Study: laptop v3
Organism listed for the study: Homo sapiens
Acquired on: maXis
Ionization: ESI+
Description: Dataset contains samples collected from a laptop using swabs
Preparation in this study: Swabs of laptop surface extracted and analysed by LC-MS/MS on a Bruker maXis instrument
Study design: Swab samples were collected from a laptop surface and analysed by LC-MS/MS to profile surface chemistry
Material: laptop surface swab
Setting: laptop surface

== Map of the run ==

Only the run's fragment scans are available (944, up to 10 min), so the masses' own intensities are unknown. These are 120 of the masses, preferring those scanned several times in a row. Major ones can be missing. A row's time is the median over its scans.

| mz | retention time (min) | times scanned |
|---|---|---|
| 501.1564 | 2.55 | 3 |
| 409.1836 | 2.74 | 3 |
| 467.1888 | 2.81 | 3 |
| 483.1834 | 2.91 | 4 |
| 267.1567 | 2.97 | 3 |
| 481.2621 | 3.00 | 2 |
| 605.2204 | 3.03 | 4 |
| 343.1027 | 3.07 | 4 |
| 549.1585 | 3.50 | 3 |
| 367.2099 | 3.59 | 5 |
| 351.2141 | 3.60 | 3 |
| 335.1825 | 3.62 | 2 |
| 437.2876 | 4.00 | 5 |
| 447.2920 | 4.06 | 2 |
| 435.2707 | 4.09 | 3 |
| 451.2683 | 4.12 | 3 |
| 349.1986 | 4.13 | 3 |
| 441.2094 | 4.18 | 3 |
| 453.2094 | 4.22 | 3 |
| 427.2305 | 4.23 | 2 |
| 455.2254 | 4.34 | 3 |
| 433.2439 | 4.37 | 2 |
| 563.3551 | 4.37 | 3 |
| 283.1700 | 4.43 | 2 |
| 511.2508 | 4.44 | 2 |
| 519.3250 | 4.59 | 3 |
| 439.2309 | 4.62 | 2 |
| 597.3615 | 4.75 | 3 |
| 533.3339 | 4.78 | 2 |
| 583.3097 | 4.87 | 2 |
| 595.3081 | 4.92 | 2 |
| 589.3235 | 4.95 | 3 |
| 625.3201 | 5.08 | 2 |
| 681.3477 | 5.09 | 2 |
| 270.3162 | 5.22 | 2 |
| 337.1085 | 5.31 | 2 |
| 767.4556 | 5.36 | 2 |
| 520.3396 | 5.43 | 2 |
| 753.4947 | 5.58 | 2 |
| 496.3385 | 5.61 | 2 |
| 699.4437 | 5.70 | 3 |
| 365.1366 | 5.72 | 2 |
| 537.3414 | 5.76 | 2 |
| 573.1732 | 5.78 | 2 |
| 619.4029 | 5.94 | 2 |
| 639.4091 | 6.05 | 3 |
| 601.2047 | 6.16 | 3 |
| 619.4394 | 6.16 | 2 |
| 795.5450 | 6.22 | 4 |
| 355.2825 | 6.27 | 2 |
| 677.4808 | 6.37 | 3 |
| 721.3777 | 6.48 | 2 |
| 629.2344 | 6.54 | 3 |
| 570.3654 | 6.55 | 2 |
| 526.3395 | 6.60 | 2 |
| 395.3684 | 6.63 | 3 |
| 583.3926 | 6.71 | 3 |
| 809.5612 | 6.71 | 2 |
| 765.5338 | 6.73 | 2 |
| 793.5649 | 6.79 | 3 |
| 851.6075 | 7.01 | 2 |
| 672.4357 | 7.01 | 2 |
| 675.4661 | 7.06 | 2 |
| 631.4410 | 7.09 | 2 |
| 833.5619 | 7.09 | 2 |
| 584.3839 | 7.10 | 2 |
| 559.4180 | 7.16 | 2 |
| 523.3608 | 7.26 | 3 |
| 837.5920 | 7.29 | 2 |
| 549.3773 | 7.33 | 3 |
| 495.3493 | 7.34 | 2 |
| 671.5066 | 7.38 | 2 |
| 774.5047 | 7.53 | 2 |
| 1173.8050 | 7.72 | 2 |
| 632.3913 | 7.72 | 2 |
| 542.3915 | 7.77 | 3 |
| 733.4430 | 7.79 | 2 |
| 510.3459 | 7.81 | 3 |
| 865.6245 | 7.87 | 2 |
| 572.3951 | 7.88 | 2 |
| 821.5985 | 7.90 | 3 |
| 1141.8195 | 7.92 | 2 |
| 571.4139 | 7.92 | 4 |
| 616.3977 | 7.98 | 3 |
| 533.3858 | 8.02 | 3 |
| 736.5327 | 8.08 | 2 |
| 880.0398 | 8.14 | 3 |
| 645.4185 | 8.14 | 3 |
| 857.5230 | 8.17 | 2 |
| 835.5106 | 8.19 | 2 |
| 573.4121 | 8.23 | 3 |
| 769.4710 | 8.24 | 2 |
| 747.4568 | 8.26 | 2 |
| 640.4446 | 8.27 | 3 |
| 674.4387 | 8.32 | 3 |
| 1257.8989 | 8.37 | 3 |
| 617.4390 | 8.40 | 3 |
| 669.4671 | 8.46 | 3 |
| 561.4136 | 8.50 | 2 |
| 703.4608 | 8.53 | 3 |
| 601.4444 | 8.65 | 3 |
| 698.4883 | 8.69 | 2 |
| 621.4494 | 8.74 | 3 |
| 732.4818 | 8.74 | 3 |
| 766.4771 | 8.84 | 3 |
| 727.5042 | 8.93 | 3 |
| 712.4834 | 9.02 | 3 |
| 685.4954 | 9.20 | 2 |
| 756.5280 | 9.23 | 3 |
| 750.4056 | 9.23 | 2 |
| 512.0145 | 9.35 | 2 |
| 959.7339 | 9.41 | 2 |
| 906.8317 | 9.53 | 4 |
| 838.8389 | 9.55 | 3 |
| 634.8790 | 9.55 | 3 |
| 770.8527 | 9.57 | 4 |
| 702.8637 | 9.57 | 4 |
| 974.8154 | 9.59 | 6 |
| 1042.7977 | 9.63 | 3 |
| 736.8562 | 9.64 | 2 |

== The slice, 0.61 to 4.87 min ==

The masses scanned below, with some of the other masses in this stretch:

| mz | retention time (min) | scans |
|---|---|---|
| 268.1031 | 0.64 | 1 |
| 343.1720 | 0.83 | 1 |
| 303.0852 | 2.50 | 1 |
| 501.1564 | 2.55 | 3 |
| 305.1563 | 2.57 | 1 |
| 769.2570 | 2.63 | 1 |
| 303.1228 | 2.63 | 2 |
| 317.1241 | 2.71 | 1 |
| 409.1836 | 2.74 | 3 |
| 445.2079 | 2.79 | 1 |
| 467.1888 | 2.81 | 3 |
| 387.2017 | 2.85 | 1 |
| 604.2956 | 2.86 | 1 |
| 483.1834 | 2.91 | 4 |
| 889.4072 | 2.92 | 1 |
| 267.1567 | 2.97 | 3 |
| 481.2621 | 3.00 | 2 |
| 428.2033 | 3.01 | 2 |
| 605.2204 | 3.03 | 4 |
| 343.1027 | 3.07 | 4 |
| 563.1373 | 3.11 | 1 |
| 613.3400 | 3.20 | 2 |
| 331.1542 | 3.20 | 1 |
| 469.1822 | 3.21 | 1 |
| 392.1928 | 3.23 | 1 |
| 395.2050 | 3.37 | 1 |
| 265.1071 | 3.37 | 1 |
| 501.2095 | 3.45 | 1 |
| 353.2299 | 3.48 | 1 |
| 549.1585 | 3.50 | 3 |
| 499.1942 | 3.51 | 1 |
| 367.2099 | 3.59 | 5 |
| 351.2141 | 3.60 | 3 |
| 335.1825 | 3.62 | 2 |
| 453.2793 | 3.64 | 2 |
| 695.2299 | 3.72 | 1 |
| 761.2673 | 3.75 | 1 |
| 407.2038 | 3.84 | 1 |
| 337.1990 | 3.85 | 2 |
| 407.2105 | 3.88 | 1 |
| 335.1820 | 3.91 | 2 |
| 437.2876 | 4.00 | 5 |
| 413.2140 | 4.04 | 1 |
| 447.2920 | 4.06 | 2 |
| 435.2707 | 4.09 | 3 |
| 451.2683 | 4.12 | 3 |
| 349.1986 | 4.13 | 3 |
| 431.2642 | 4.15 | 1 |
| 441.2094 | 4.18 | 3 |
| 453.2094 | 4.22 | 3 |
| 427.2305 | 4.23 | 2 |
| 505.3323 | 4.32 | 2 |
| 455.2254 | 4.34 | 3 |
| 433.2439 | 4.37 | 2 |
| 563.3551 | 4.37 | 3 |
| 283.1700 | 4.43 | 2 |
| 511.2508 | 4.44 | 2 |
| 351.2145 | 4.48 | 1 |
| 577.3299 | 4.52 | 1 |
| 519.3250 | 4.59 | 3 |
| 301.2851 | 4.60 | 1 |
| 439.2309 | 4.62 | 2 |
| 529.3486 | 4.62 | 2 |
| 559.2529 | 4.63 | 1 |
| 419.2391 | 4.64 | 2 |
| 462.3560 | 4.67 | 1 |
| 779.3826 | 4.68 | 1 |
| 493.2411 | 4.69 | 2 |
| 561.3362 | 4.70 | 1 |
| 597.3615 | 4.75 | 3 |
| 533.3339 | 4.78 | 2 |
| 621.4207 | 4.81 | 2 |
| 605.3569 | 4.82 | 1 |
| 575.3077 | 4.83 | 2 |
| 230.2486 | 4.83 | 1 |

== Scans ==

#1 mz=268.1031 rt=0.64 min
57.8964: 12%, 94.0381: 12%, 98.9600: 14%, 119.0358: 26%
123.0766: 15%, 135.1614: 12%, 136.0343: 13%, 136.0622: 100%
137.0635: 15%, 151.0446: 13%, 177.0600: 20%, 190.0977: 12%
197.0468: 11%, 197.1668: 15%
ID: Best ion formula, uncertain: C10H14N5O4+.

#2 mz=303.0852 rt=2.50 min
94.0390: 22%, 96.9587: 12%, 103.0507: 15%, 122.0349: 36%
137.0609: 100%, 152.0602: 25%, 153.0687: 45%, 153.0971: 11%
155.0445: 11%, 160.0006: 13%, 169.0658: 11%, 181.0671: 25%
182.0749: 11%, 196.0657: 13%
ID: Composition C16H15O6+; not identified further. A better scan would help confirm this.

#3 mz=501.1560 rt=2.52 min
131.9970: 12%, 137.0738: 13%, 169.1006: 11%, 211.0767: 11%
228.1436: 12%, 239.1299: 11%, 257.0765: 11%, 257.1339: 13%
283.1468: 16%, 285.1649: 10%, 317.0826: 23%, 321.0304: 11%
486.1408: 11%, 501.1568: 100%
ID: Best ion formula, uncertain: C20H30NaO13+. A better scan would help confirm this.

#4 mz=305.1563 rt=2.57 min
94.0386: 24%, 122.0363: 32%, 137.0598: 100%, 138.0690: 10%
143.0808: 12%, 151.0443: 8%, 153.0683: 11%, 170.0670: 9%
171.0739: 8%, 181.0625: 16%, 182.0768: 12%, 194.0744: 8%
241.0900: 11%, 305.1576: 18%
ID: Low-mass fragments fit 143.0808 C6H11N2O2+.

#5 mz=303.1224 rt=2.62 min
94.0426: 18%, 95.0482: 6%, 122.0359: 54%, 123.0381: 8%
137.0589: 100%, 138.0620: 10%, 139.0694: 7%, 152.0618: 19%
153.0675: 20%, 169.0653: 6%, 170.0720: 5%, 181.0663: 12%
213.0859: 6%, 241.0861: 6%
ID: C17H19O5+; most likely C17H18O5 as [M+H]+. No structure assigned. A better scan would help confirm this. Confidence 0.80.
Fragment ions: m/z 241.0861 C15H13O3+; m/z 169.0653 C12H9O+; m/z 152.0618 C12H8+•; m/z 137.0589 C8H9O2+; m/z 122.0359 C7H6O2+•

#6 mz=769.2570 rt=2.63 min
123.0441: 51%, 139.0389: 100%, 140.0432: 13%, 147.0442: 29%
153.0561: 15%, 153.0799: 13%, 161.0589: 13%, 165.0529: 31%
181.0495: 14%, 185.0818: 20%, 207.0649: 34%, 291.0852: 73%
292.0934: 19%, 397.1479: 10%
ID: Best ion formula, uncertain: C35H45O19+. Confidence 0.67.
Fragment ions: m/z 397.1479 C19H25O9+; m/z 292.0934 C15H16O6+•; m/z 291.0852 C15H15O6+; m/z 207.0649 C11H11O4+; m/z 185.0818 C9H13O4+; m/z 181.0495 C9H9O4+; m/z 161.0589 C10H9O2+; m/z 147.0442 C9H7O2+; m/z 139.0389 C7H7O3+; m/z 123.0441 C7H7O2+

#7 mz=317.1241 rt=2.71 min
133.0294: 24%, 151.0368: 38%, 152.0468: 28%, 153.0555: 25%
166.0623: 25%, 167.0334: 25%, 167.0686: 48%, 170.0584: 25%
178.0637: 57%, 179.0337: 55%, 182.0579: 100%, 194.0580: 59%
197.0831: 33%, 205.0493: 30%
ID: C14H21O8+; most likely C14H20O8 as [M+H]+. No structure assigned.

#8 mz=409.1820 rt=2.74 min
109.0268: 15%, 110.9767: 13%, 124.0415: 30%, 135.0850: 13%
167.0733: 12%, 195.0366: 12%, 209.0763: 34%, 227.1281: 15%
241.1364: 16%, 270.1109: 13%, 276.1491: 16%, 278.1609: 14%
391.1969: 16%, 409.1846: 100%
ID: Best ion formula, uncertain: C19H30NaO8+. Another ion of the same compound would help confirm this. Some main peaks are unassigned, so the spectrum may be mixed.

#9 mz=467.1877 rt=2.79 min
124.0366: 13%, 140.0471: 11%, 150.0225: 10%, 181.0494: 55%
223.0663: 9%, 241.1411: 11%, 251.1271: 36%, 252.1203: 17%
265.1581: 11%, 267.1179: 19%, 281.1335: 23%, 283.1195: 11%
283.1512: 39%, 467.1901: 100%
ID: [M+Na]+ of C21H32O10; a weak lead is dihydrophaseic acid 4-O-glucoside, CC(C=CC1(O)C2(C)COC1(C)CC(OC1OC(CO)C(O)C(O)C1O)C2)=CC(=O)O or something close to it. Another ion of the same compound would help confirm this. Confidence 0.55.
Fragment ions: m/z 467.1901 C21H32NaO10+ precursor; m/z 283.1512 C13H24NaO5+; m/z 265.1581 C19H21O+; m/z 251.1271 C14H19O4+; m/z 241.1411 C11H22NaO4+; m/z 181.0494 C9H9O4+; m/z 140.0471 C7H8O3+•

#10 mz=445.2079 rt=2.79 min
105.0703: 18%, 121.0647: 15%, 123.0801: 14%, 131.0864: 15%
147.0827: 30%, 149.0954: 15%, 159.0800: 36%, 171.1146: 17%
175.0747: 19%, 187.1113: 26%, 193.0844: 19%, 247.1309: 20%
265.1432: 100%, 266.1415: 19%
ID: Elutes with scan 9, and the two masses fit one molecule, C21H32O10, as [M+Na]+ there and [M+H]+ here. [M+H]+ of C21H32O10; probably dihydrophaseic acid 4-O-glucoside, CC(C=CC1(O)C2(C)COC1(C)CC(OC1OC(CO)C(O)C(O)C1O)C2)=CC(=O)O or a near isomer. Confidence 0.80.
Fragment ions: m/z 265.1432 C15H21O4+; m/z 187.1113 C13H15O+; m/z 175.0747 C11H11O2+; m/z 159.0800 C11H11O+; m/z 149.0954 C10H13O+; m/z 131.0864 C10H11+; m/z 123.0801 C8H11O+; m/z 121.0647 C8H9O+; m/z 105.0703 C8H9+

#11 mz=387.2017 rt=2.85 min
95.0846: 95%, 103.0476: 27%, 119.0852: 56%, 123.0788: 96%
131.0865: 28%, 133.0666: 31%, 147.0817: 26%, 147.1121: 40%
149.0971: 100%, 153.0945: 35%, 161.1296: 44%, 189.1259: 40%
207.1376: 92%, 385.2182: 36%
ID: C19H31O8+; most likely C19H30O8 as [M+H]+. No structure assigned. Some main peaks are unassigned, so the spectrum may be mixed.

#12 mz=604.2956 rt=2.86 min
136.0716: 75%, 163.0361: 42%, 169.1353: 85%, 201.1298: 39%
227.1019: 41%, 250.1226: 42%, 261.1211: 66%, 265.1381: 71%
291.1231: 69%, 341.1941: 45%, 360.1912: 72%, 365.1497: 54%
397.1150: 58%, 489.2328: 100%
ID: [M+H]+ of C29H41N5O9; a weak lead is beta-casochemotide-1, CC(C)C(NC(=O)C1CCCN1C(=O)C(N)Cc1ccc(O)cc1)C(=O)NC(CCC(=O)O)C(=O)N1CCCC1C(=O)O or something close to it. A better scan would help confirm this. Confidence 0.55.
Fragment ions: m/z 489.2328 C24H33N4O7+; m/z 397.1150 C21H19NO7+•; m/z 365.1497 C21H21N2O4+; m/z 360.1912 C19H26N3O4+; m/z 250.1226 C17H16NO+; m/z 227.1019 C10H15N2O4+; m/z 136.0716 C3H10N3O3+

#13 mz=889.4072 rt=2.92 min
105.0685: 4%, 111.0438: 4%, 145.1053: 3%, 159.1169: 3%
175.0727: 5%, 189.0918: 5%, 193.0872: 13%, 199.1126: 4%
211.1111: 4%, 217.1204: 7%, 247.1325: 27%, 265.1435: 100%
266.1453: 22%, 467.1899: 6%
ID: [2M+H]+ of C21H32O10; probably dihydrophaseic acid 4-O-glucoside, CC(C=CC1(O)C2(C)COC1(C)CC(OC1OC(CO)C(O)C(O)C1O)C2)=CC(=O)O or a near isomer. Another ion of the same compound would help confirm this. Confidence 0.73.
Fragment ions: m/z 467.1899 C23H31O10+; m/z 265.1435 C15H21O4+; m/z 247.1325 C15H19O3+; m/z 211.1111 C15H15O+; m/z 199.1126 C14H15O+; m/z 189.0918 C12H13O2+; m/z 111.0438 C6H7O2+

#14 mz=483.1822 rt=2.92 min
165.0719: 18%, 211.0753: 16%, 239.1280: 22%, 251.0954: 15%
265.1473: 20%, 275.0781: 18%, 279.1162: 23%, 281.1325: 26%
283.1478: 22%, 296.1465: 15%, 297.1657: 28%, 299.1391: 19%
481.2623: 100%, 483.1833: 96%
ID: Not annotated.

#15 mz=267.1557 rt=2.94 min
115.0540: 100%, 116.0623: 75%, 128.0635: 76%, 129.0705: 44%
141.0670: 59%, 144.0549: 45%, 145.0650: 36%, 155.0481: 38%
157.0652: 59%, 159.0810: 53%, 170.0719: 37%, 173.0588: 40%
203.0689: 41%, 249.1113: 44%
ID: Best ion formula, uncertain: C13H24NaO4+. A better scan would help confirm this.

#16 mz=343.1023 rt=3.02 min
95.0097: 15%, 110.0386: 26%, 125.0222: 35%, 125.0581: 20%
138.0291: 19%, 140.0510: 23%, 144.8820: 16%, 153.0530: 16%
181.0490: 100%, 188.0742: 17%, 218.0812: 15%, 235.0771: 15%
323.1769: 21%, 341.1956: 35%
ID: Best ion formula, uncertain: C15H19O9+. A better scan would help confirm this. Some main peaks are unassigned, so the spectrum may be mixed.

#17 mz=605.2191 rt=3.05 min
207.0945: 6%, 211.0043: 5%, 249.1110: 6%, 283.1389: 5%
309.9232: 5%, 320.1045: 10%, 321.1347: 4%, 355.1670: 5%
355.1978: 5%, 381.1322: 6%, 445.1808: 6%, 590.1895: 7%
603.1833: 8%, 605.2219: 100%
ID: [M+Na]+ of C28H38O13; a weak lead is Lyoniresinol 9'-glucoside, COc1cc(C2c3c(cc(OC)c(O)c3OC)CC(CO)C2COC2OC(CO)C(O)C(O)C2O)cc(OC)c1O or something close to it. A better scan would help confirm this. Confidence 0.56.
Fragment ions: m/z 605.2219 C28H38NaO13+ precursor; m/z 445.1808 C22H30NaO8+; m/z 381.1322 C20H22NaO6+; m/z 355.1978 C15H31O9+; m/z 355.1670 C25H23O2+; m/z 321.1347 C17H21O6+; m/z 320.1045 C20H16O4+•; m/z 283.1389 C11H23O8+

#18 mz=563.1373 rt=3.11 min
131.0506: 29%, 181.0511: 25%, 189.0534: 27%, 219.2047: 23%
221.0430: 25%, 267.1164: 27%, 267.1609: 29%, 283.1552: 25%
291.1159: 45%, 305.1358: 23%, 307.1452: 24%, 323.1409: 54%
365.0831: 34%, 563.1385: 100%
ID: Best ion formula, uncertain: C24H28NaO14+.

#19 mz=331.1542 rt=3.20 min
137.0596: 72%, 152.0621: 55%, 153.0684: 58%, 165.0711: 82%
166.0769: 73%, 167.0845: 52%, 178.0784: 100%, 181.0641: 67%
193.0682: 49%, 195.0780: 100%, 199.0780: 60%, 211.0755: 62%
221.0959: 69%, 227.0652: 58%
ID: Composition C19H23O5+; not identified further.

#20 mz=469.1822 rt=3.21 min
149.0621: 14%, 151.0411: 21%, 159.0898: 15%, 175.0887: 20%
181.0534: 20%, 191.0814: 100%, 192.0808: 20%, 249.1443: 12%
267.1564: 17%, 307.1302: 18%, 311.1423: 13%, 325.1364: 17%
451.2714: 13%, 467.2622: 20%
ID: Losses from the precursor: C6H10O5 to 307.1302.

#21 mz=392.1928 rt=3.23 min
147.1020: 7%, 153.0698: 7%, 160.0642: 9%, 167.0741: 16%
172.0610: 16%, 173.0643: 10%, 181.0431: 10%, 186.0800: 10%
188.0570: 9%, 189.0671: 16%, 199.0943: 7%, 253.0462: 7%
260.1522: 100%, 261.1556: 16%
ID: Best ion formula, uncertain: C18H26N5O5+. Confidence 0.71.
Fragment ions: m/z 188.0570 C8H6N5O+; m/z 153.0698 C12H9+; m/z 147.1020 C7H15O3+

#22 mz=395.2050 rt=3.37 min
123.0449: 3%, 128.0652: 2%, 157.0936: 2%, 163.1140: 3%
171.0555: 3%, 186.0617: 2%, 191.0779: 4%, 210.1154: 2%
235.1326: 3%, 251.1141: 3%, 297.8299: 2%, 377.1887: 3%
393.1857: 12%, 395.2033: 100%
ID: Composition C19H32NaO7+; not identified further. Another ion of the same compound would help confirm this.

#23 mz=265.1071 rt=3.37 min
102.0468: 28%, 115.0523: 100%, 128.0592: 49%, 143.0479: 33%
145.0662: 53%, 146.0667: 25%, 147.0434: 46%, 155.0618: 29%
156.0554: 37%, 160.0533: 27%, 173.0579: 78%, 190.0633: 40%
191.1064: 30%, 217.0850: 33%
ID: Composition C14H17O5+; not identified further. A better scan would help confirm this. Some main peaks are unassigned, so the spectrum may be mixed.

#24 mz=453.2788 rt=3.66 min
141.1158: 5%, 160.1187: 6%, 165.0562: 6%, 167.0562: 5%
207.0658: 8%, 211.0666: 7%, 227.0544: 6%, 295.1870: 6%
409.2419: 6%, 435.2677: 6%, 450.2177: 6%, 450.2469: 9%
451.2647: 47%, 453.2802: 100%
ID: Losses from the precursor: H2O to 435.2677.

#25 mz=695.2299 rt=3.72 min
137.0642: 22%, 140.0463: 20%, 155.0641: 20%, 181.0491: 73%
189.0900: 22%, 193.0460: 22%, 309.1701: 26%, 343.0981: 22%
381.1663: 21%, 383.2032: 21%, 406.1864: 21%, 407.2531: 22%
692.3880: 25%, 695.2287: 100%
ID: C34H40NaO14+; most likely C34H40O14 as [M+Na]+. No structure assigned. Another ion of the same compound would help confirm this. Confidence 0.84.
Fragment ions: m/z 695.2287 C34H40NaO14+ precursor; m/z 383.2032 C18H32NaO7+; m/z 381.1663 C21H26NaO5+; m/z 309.1701 C17H25O5+; m/z 193.0460 C8H10NaO4+; m/z 189.0900 C12H13O2+; m/z 181.0491 C9H9O4+; m/z 140.0463 C7H8O3+•

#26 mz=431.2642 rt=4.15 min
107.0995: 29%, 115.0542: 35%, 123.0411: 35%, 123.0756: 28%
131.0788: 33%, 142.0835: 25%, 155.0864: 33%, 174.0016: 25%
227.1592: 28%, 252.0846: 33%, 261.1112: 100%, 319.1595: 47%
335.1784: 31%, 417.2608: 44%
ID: Low-mass fragments fit 155.0864 C12H11+, 115.0542 C9H7+.

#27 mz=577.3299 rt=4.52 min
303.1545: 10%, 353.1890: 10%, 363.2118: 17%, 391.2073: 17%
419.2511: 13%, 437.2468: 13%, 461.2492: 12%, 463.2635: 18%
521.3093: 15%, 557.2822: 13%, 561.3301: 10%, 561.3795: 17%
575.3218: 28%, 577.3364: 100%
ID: Not annotated.

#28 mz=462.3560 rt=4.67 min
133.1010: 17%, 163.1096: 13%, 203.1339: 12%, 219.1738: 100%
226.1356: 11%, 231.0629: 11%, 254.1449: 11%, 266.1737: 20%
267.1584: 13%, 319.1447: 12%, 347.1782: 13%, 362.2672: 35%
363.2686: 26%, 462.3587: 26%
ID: Best ion formula, uncertain: C28H48NO4+. A better scan would help confirm this. Confidence 0.80.
Fragment ions: m/z 462.3587 C28H48NO4+ precursor; m/z 363.2686 C26H35O+; m/z 362.2672 C22H36NO3+; m/z 267.1584 C15H23O4+; m/z 266.1737 C15H24NO3+; m/z 226.1356 C16H18O+•; m/z 219.1738 C15H23O+; m/z 133.1010 C10H13+

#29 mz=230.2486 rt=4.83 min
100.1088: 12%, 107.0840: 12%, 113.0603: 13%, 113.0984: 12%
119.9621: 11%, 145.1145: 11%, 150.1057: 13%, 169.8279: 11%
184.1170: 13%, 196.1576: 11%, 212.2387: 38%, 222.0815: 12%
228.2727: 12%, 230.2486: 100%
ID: Best ion formula, uncertain: C14H32NO+. Some main peaks are unassigned, so the spectrum may be mixed.

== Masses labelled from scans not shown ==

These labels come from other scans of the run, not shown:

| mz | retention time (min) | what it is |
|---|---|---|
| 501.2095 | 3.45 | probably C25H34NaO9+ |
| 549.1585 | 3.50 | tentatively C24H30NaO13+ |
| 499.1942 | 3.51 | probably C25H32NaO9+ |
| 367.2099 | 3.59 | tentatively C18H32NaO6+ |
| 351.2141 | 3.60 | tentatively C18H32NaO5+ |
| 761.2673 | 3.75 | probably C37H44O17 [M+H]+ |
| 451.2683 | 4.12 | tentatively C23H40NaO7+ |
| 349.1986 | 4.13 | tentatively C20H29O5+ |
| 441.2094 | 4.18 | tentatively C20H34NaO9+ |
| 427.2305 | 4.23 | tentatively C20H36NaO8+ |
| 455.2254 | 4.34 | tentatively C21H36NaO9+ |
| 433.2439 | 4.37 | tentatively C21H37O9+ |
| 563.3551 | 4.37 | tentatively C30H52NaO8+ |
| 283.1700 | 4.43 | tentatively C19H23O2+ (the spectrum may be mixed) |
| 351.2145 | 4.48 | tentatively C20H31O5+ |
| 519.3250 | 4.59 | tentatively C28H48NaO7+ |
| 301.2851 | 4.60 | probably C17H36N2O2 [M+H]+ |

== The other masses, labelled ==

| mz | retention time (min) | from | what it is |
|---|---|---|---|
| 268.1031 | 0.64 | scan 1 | tentatively C10H14N5O4+ |
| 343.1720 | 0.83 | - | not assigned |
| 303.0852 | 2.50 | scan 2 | probably C16H15O6+ |
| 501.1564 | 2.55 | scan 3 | tentatively C20H30NaO13+ |
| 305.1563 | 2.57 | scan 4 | not assigned |
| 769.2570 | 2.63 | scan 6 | tentatively C35H45O19+ |
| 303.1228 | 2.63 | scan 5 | probably C17H18O5 [M+H]+ |
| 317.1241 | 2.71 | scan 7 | probably C14H20O8 [M+H]+ |
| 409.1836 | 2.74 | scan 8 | tentatively C19H30NaO8+ (the spectrum may be mixed) |
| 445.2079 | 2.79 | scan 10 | likely dihydrophaseic acid 4-O-glucoside or an isomer, C21H32O10 [M+H]+ |
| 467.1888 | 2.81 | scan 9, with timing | probably [M+Na]+ of the molecule that gives 445.2079 (likely dihydrophaseic acid 4-O-glucoside or an isomer) |
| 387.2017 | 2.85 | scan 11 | probably C19H30O8 [M+H]+ (the spectrum may be mixed) |
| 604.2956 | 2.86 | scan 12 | tentatively beta-casochemotide-1 or an isomer, C29H41N5O9 [M+H]+ |
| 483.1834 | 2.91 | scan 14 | not assigned |
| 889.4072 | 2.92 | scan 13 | likely dihydrophaseic acid 4-O-glucoside or an isomer, C21H32O10 [2M+H]+ |
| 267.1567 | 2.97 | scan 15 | tentatively C13H24NaO4+ |
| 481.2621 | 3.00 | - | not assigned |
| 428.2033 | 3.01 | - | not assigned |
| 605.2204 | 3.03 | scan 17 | tentatively Lyoniresinol 9'-glucoside or an isomer, C28H38O13 [M+Na]+ |
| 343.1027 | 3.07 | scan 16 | tentatively C15H19O9+ (the spectrum may be mixed) |
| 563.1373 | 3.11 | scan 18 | tentatively C24H28NaO14+ |
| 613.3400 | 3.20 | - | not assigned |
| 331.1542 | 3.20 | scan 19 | probably C19H23O5+ |
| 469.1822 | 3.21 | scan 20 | not assigned |
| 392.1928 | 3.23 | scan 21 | tentatively C18H26N5O5+ |
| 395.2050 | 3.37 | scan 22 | probably C19H32NaO7+ |
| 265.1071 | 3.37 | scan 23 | probably C14H17O5+ (the spectrum may be mixed) |
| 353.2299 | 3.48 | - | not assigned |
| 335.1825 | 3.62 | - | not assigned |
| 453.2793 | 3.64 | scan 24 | not assigned |
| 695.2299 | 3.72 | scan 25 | probably C34H40O14 [M+Na]+ |
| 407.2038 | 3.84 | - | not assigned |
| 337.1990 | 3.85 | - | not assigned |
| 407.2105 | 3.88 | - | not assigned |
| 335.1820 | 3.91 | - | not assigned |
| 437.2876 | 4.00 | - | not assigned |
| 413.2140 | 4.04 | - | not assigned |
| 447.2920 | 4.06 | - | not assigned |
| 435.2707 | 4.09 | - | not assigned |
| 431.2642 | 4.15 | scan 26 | not assigned |
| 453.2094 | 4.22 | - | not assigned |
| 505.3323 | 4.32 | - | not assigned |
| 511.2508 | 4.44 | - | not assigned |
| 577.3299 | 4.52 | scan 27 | not assigned |
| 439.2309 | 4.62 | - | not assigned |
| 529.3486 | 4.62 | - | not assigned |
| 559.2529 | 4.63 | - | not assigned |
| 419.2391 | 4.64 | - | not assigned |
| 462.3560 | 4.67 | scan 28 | tentatively C28H48NO4+ |
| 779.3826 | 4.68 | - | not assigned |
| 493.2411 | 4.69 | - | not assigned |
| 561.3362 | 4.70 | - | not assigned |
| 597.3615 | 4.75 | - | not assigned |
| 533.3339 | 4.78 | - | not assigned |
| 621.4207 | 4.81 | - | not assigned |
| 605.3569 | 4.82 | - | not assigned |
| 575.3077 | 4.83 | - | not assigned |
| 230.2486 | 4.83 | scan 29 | tentatively C14H32NO+ (the spectrum may be mixed) |

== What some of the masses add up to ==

- At 2.79 min, 2 masses probably come from one molecule, likely dihydrophaseic acid 4-O-glucoside or an isomer (C21H32O10): 445.2079 [M+H]+ and 467.1888 [M+Na]+.